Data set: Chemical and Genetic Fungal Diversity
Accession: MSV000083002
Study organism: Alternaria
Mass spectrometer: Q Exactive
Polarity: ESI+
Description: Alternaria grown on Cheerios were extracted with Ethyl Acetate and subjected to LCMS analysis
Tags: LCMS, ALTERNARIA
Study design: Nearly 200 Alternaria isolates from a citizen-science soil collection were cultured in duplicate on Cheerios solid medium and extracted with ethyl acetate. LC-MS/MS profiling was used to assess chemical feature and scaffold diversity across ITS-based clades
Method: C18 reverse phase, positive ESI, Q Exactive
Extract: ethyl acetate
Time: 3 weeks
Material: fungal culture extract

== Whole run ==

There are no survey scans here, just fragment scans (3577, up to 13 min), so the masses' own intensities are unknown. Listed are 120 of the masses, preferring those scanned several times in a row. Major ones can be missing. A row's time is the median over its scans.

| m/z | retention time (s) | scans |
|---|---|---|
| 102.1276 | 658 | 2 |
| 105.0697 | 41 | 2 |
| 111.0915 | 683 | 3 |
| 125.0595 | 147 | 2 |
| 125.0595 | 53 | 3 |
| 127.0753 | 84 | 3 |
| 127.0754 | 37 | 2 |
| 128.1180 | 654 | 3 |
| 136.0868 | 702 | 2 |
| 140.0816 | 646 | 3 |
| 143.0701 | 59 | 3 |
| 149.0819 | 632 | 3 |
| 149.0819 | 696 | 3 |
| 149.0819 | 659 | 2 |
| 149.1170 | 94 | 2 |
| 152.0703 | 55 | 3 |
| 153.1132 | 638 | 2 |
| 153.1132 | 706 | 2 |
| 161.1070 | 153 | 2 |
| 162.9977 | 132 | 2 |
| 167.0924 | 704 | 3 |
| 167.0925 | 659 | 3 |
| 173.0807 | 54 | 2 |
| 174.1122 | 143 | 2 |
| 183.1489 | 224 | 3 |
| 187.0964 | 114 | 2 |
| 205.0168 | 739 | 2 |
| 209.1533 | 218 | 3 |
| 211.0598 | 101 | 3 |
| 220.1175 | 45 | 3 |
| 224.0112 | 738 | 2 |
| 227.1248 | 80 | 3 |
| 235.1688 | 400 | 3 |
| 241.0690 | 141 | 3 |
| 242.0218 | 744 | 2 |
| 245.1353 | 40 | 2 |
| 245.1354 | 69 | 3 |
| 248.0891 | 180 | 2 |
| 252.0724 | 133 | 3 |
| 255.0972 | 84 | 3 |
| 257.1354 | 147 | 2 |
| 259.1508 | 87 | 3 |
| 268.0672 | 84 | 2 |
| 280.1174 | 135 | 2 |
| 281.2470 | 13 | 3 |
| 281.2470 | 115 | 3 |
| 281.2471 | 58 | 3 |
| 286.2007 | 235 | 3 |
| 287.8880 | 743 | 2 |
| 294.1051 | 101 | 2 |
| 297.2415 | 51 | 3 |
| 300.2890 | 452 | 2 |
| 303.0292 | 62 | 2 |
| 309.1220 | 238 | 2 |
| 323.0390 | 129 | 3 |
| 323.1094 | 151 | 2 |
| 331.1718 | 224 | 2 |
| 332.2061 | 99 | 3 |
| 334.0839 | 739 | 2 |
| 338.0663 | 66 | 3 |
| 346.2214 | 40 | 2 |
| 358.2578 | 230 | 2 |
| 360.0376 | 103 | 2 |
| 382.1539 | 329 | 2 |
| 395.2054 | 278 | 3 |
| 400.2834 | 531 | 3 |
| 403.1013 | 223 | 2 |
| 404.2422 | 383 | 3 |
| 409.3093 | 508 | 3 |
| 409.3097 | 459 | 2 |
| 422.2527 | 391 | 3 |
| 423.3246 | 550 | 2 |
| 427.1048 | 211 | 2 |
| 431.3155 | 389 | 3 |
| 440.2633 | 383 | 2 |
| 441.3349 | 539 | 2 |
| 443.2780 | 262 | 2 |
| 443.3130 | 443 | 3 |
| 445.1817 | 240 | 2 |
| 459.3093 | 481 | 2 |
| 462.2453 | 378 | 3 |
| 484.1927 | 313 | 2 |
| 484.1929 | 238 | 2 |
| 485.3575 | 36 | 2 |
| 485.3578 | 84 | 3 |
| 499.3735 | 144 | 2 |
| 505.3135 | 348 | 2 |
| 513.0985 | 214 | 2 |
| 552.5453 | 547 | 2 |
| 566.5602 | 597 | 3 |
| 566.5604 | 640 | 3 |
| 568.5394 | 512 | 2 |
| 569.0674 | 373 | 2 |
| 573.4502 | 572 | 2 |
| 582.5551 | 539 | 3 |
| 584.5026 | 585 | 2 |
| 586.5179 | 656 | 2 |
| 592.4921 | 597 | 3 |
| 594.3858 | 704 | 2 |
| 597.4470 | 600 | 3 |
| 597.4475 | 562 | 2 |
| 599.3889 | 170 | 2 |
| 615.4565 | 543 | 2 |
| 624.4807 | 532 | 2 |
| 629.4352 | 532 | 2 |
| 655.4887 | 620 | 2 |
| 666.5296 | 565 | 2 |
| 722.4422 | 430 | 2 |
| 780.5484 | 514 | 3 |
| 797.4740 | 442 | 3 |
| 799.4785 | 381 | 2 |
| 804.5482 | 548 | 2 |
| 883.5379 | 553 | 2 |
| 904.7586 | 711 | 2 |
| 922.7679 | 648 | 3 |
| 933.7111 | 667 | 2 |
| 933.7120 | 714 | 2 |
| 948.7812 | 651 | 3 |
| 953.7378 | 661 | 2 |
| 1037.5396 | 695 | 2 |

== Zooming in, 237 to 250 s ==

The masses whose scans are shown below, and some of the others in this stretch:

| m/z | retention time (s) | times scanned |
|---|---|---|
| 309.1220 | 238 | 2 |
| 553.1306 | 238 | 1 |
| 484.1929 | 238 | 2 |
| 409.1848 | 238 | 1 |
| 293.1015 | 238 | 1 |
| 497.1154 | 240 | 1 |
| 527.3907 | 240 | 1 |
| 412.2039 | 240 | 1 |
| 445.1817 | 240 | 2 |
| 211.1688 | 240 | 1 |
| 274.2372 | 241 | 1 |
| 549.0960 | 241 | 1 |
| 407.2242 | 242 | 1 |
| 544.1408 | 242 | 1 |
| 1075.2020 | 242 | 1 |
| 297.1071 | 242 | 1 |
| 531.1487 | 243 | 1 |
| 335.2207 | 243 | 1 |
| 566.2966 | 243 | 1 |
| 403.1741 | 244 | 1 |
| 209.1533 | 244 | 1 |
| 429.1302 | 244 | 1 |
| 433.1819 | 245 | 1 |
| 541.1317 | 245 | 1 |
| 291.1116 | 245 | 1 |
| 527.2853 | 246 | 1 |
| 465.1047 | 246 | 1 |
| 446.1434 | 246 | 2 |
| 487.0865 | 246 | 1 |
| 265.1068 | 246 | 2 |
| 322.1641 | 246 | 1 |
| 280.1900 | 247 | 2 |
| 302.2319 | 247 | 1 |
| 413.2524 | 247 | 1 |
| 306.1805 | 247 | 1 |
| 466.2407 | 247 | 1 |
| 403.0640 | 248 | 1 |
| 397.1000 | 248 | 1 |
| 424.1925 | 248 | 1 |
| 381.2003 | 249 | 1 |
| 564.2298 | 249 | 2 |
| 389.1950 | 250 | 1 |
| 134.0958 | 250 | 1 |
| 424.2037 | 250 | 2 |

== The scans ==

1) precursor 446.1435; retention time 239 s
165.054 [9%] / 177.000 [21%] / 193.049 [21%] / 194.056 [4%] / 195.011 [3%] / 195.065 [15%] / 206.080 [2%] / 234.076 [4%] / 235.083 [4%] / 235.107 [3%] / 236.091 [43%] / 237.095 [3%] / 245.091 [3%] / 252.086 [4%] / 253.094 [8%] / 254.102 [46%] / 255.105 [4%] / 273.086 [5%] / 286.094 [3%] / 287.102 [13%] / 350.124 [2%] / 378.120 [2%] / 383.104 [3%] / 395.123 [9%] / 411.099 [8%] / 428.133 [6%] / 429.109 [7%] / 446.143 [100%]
Composition C22H24NO9+; not identified further. (p = 0.93)

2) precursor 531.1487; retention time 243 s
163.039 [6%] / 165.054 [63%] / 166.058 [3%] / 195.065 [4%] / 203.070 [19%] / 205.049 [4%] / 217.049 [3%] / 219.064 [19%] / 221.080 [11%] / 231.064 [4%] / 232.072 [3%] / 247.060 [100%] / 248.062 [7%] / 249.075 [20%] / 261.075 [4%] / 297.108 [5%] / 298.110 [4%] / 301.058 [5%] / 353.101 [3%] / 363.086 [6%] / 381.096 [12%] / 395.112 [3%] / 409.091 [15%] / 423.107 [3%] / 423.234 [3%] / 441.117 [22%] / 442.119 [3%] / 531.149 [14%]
C26H27O12+; most likely C26H26O12 as [M+H]+. No structure assigned. This ion alone may not settle the call. (p = 0.72)

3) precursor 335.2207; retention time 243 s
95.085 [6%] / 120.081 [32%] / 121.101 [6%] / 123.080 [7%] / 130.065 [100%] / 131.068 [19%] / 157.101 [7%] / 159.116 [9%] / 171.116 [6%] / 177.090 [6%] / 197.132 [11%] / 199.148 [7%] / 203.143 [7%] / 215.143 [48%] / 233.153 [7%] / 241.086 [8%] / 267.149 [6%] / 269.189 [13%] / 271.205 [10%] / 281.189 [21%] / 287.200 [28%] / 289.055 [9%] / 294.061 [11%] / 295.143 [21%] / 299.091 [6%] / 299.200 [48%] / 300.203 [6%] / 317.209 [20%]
Precursor loses H2O to 317.209, 2 H2O to 299.200, 3 H2O to 281.189. Fragments with one fitting formula: 159.116 C12H15+, 157.101 C12H13+, 130.065 C9H8N+, 123.080 C8H11O+, 120.081 C8H10N+. Possible markers: 130.065 (indole methylene), 120.081 (phenylalanine immonium).

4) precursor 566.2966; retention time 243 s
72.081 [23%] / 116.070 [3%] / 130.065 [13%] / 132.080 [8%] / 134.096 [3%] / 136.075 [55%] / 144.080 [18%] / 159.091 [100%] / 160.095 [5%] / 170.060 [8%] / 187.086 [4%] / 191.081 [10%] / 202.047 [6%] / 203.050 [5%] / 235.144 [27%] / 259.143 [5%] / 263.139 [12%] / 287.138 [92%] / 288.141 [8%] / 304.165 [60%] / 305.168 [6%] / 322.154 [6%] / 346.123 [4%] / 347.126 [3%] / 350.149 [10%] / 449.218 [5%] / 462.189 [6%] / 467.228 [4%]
C30H40N5O6+; most likely C30H39N5O6 as [M+H]+. No structure assigned. (p = 0.99). Class: Polypeptides.
Ranked candidates for C30H39N5O6 [M+H]+:
- CC(C)C(N)C(=O)NC(Cc1ccc(O)cc1)C(=O)NC(Cc1c[nH]c2ccccc12)C(=O)NC(C(=O)O)C(C)C (in silico), p=0.19
- not listed, p=0.81

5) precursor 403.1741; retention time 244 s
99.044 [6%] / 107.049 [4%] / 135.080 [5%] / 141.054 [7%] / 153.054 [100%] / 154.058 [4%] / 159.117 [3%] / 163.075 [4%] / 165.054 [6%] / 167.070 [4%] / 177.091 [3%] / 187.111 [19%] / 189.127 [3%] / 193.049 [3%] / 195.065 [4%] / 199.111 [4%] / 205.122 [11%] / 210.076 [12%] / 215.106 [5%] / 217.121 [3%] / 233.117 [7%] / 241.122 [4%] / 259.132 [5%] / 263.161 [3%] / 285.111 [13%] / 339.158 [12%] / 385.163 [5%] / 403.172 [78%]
C22H27O7+; most likely C22H26O7 as [M+H]+. No structure assigned. (p = 0.99)

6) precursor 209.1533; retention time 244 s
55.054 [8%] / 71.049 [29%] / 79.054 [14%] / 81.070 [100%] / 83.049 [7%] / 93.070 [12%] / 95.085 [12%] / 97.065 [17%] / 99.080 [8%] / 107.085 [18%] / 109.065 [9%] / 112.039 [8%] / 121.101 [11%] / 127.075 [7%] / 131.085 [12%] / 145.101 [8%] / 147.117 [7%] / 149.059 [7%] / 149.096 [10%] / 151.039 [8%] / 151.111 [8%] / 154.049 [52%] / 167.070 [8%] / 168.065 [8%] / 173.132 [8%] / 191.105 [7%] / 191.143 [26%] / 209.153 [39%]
Composition C13H21O2+; not identified further. (p = 1.00)

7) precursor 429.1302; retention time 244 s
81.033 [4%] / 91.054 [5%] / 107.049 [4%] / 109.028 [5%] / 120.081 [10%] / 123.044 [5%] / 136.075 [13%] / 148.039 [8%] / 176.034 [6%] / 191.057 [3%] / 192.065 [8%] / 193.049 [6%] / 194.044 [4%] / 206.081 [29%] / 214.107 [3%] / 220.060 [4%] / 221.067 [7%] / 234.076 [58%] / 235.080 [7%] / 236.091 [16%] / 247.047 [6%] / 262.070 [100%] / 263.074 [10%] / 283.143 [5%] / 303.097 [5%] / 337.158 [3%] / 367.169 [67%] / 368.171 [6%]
C21H21N2O8+; most likely C21H20N2O8 as [M+H]+. No structure assigned. (p = 0.91). Class: Coumarins and derivatives.
Ranked candidates:
- COc1ccc2cc(N(C)C(=O)C3=NOC4C5OC5C=CC4(O)C3)c(=O)oc2c1OC as [M+H]+, p=0.18
- Trichodermamide C, COc1ccc2cc(N(C)C(=O)C3=NOC4C(O)C=CC(O)C4(O)C3)c(=O)oc2c1OC as [M+H-H2O]+, p=0.05
- COc1ccc2cc(N(C)C(=O)C3=NOC4C=CC5OC5C4(O)C3)c(=O)oc2c1OC as [M+H]+, p=0.03
- not listed, p=0.74

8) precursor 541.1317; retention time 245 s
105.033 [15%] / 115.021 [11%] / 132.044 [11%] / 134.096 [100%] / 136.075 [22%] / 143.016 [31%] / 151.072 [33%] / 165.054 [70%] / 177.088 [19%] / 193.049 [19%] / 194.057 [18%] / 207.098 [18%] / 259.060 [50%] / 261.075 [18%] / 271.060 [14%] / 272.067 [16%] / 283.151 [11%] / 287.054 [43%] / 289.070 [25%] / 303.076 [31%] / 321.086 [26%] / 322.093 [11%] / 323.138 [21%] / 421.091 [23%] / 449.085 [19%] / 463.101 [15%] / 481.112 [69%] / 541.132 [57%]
Precursor loses C2H4O2 to 481.112. Fragments with one fitting formula: 136.075 C8H10NO+, 134.096 C9H12N+. Possible markers: 136.075 (tyrosine immonium).

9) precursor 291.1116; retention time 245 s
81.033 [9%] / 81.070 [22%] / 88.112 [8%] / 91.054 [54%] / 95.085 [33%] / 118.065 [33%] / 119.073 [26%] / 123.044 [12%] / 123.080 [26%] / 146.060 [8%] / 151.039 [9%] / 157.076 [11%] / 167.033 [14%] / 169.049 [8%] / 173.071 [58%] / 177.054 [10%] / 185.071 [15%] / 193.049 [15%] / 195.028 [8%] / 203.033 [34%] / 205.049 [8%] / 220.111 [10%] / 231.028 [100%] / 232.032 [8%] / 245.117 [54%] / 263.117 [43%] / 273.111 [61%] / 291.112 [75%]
Ion formula probably C18H15N2O2+. This ion alone may not settle the call.

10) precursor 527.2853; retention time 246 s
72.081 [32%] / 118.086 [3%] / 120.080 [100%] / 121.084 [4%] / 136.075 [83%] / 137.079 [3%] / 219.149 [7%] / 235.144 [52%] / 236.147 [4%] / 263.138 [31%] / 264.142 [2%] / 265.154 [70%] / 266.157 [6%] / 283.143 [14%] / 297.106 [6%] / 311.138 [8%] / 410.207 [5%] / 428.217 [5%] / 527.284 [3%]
C28H39N4O6+; most likely C28H38N4O6 as [M+H]+. No structure assigned. (p = 1.00). Class: Polypeptides.
Ranked candidates for C28H38N4O6 [M+H]+:
- CC(C)C(N)C(=O)NC(Cc1ccc(O)cc1)C(=O)NC(Cc1ccccc1)C(=O)NC(C(=O)O)C(C)C (in silico), p=0.19
- not listed, p=0.81

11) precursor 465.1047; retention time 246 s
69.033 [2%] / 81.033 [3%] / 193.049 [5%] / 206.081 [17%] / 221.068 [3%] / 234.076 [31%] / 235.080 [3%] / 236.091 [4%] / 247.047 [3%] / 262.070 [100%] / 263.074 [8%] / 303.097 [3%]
Tentatively N-Me-trichodermamide B, COc1ccc2cc(N(C)C(=O)C3=NOC4C(O)C=CC(Cl)C4(O)C3)c(=O)oc2c1OC (C21H21ClN2O8, [M+H]+). (p = 0.55). Class: Coumarins and derivatives.
Ranked candidates for C21H21ClN2O8 [M+H]+:
- N-Me-trichodermamide B, COc1ccc2cc(N(C)C(=O)C3=NOC4C(O)C=CC(Cl)C4(O)C3)c(=O)oc2c1OC, p=0.55
- not listed, p=0.45

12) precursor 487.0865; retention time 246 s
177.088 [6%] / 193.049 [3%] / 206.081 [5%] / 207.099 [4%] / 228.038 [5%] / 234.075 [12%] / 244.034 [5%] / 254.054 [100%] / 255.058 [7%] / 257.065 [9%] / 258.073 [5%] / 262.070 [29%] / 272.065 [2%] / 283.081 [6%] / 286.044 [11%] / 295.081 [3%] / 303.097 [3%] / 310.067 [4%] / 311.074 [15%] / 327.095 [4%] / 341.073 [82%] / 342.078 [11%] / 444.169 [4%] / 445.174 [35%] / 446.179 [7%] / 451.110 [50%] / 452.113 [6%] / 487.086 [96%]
Elutes with scan 11, and the two masses fit one molecule, C21H21ClN2O8, as [M+H]+ there and [M+Na]+ here. The ion is then C21H21ClN2NaO8+.

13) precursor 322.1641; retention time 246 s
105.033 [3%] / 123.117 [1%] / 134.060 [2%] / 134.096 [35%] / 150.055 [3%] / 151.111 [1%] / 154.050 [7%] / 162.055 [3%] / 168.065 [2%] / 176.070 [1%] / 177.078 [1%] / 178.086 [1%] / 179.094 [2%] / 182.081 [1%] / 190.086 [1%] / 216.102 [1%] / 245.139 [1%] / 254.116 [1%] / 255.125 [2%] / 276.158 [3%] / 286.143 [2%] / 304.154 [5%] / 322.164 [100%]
C17H24NO5+; most likely C17H23NO5 as [M+H]+. No structure assigned. (p = 0.86)

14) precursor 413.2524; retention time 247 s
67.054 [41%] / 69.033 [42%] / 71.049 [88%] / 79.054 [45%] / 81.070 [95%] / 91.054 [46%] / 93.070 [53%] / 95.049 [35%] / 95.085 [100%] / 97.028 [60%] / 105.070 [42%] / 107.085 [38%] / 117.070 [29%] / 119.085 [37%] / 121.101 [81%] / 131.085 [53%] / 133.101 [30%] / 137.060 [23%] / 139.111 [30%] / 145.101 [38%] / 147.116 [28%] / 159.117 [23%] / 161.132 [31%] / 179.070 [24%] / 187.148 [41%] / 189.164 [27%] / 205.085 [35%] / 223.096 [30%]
C22H37O7+; most likely C22H36O7 as [M+H]+. No structure assigned. (p = 0.78)

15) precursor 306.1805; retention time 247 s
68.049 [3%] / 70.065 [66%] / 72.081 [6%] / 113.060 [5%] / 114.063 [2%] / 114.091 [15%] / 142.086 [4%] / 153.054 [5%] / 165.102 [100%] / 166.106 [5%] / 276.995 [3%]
Ion formula probably C16H24N3O3+. (p = 0.83)

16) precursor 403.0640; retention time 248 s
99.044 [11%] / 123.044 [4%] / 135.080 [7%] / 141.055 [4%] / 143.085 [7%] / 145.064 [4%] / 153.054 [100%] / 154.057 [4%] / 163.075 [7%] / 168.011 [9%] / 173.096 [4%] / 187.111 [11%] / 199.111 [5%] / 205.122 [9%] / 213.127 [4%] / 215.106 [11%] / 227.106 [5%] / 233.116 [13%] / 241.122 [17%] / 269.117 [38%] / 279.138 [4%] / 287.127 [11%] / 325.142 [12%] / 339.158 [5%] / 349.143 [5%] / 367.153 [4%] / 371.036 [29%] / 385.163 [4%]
Fragments with one fitting formula: 153.054 C8H9O3+, 143.085 C11H11+, 135.080 C9H11O+, 99.044 C5H7O2+.

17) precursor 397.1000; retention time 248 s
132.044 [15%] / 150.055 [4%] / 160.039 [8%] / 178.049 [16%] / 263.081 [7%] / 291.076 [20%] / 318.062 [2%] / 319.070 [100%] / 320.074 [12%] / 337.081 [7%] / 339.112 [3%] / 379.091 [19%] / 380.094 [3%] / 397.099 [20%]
Ranked ion formulas (unconfirmed): C18H18N2NaO7+ 0.80. Top candidate: [M+Na]+ of C18H18N2O7.

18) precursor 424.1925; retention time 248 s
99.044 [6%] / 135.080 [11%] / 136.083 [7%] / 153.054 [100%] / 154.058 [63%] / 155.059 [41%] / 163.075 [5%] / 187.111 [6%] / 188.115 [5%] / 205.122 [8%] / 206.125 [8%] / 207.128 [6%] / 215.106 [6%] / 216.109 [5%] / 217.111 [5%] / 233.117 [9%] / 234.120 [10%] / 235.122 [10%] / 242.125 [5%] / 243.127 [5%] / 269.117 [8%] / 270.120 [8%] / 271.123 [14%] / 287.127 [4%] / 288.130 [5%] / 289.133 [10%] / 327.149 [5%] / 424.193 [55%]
Fragments with one fitting formula: 153.054 C8H9O3+, 135.080 C9H11O+, 99.044 C5H7O2+.

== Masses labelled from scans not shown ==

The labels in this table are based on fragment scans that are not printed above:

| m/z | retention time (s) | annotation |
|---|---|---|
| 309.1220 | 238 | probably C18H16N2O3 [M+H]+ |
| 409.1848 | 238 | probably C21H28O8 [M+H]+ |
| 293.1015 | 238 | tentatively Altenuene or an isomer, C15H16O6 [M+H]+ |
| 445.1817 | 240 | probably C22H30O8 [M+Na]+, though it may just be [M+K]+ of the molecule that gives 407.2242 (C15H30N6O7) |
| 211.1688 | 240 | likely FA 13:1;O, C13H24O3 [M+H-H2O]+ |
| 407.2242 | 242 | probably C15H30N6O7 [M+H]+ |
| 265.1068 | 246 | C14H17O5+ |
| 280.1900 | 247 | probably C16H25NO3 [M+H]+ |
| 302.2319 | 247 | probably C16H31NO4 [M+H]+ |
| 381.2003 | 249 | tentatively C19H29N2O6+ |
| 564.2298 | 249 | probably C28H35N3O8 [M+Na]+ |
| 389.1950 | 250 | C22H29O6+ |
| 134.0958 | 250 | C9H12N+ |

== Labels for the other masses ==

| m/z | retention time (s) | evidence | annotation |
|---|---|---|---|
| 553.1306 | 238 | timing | probably [M+Na]+ of the molecule that gives 531.1487 (C26H26O12) |
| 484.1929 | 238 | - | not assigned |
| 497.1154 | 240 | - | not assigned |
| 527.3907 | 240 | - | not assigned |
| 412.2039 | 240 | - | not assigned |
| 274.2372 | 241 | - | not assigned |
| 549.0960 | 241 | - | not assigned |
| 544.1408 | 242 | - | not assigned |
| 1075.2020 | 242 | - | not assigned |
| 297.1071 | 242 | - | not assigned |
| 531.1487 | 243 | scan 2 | probably C26H26O12 [M+H]+ |
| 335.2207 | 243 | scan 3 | not assigned |
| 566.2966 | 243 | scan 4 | probably C30H39N5O6 [M+H]+ |
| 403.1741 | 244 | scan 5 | probably C22H26O7 [M+H]+ |
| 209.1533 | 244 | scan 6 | C13H21O2+ |
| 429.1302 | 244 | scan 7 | probably C21H20N2O8 [M+H]+ |
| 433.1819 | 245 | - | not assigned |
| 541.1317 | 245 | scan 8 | not assigned |
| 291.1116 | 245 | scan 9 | tentatively C18H15N2O2+ |
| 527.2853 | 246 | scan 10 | probably C28H38N4O6 [M+H]+ |
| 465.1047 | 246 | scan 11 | tentatively N-Me-trichodermamide B, C21H21ClN2O8 [M+H]+ |
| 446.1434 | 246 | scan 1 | C22H24NO9+ |
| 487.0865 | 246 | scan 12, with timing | probably [M+Na]+ of the molecule that gives 465.1047 (tentatively N-Me-trichodermamide B) |
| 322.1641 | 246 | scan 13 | probably C17H23NO5 [M+H]+ |
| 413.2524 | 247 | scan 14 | probably C22H36O7 [M+H]+ |
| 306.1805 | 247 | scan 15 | tentatively C16H24N3O3+ |
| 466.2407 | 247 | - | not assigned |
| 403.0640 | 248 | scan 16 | not assigned |
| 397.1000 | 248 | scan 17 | not assigned |
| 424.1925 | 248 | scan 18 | not assigned |
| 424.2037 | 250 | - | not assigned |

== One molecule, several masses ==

- At 243 s, 2 masses probably come from one molecule, C26H26O12: 531.1487 [M+H]+ and 553.1306 [M+Na]+.
- At 246 s, 2 masses probably come from one molecule, tentatively N-Me-trichodermamide B (C21H21ClN2O8): 465.1047 [M+H]+ and 487.0865 [M+Na]+.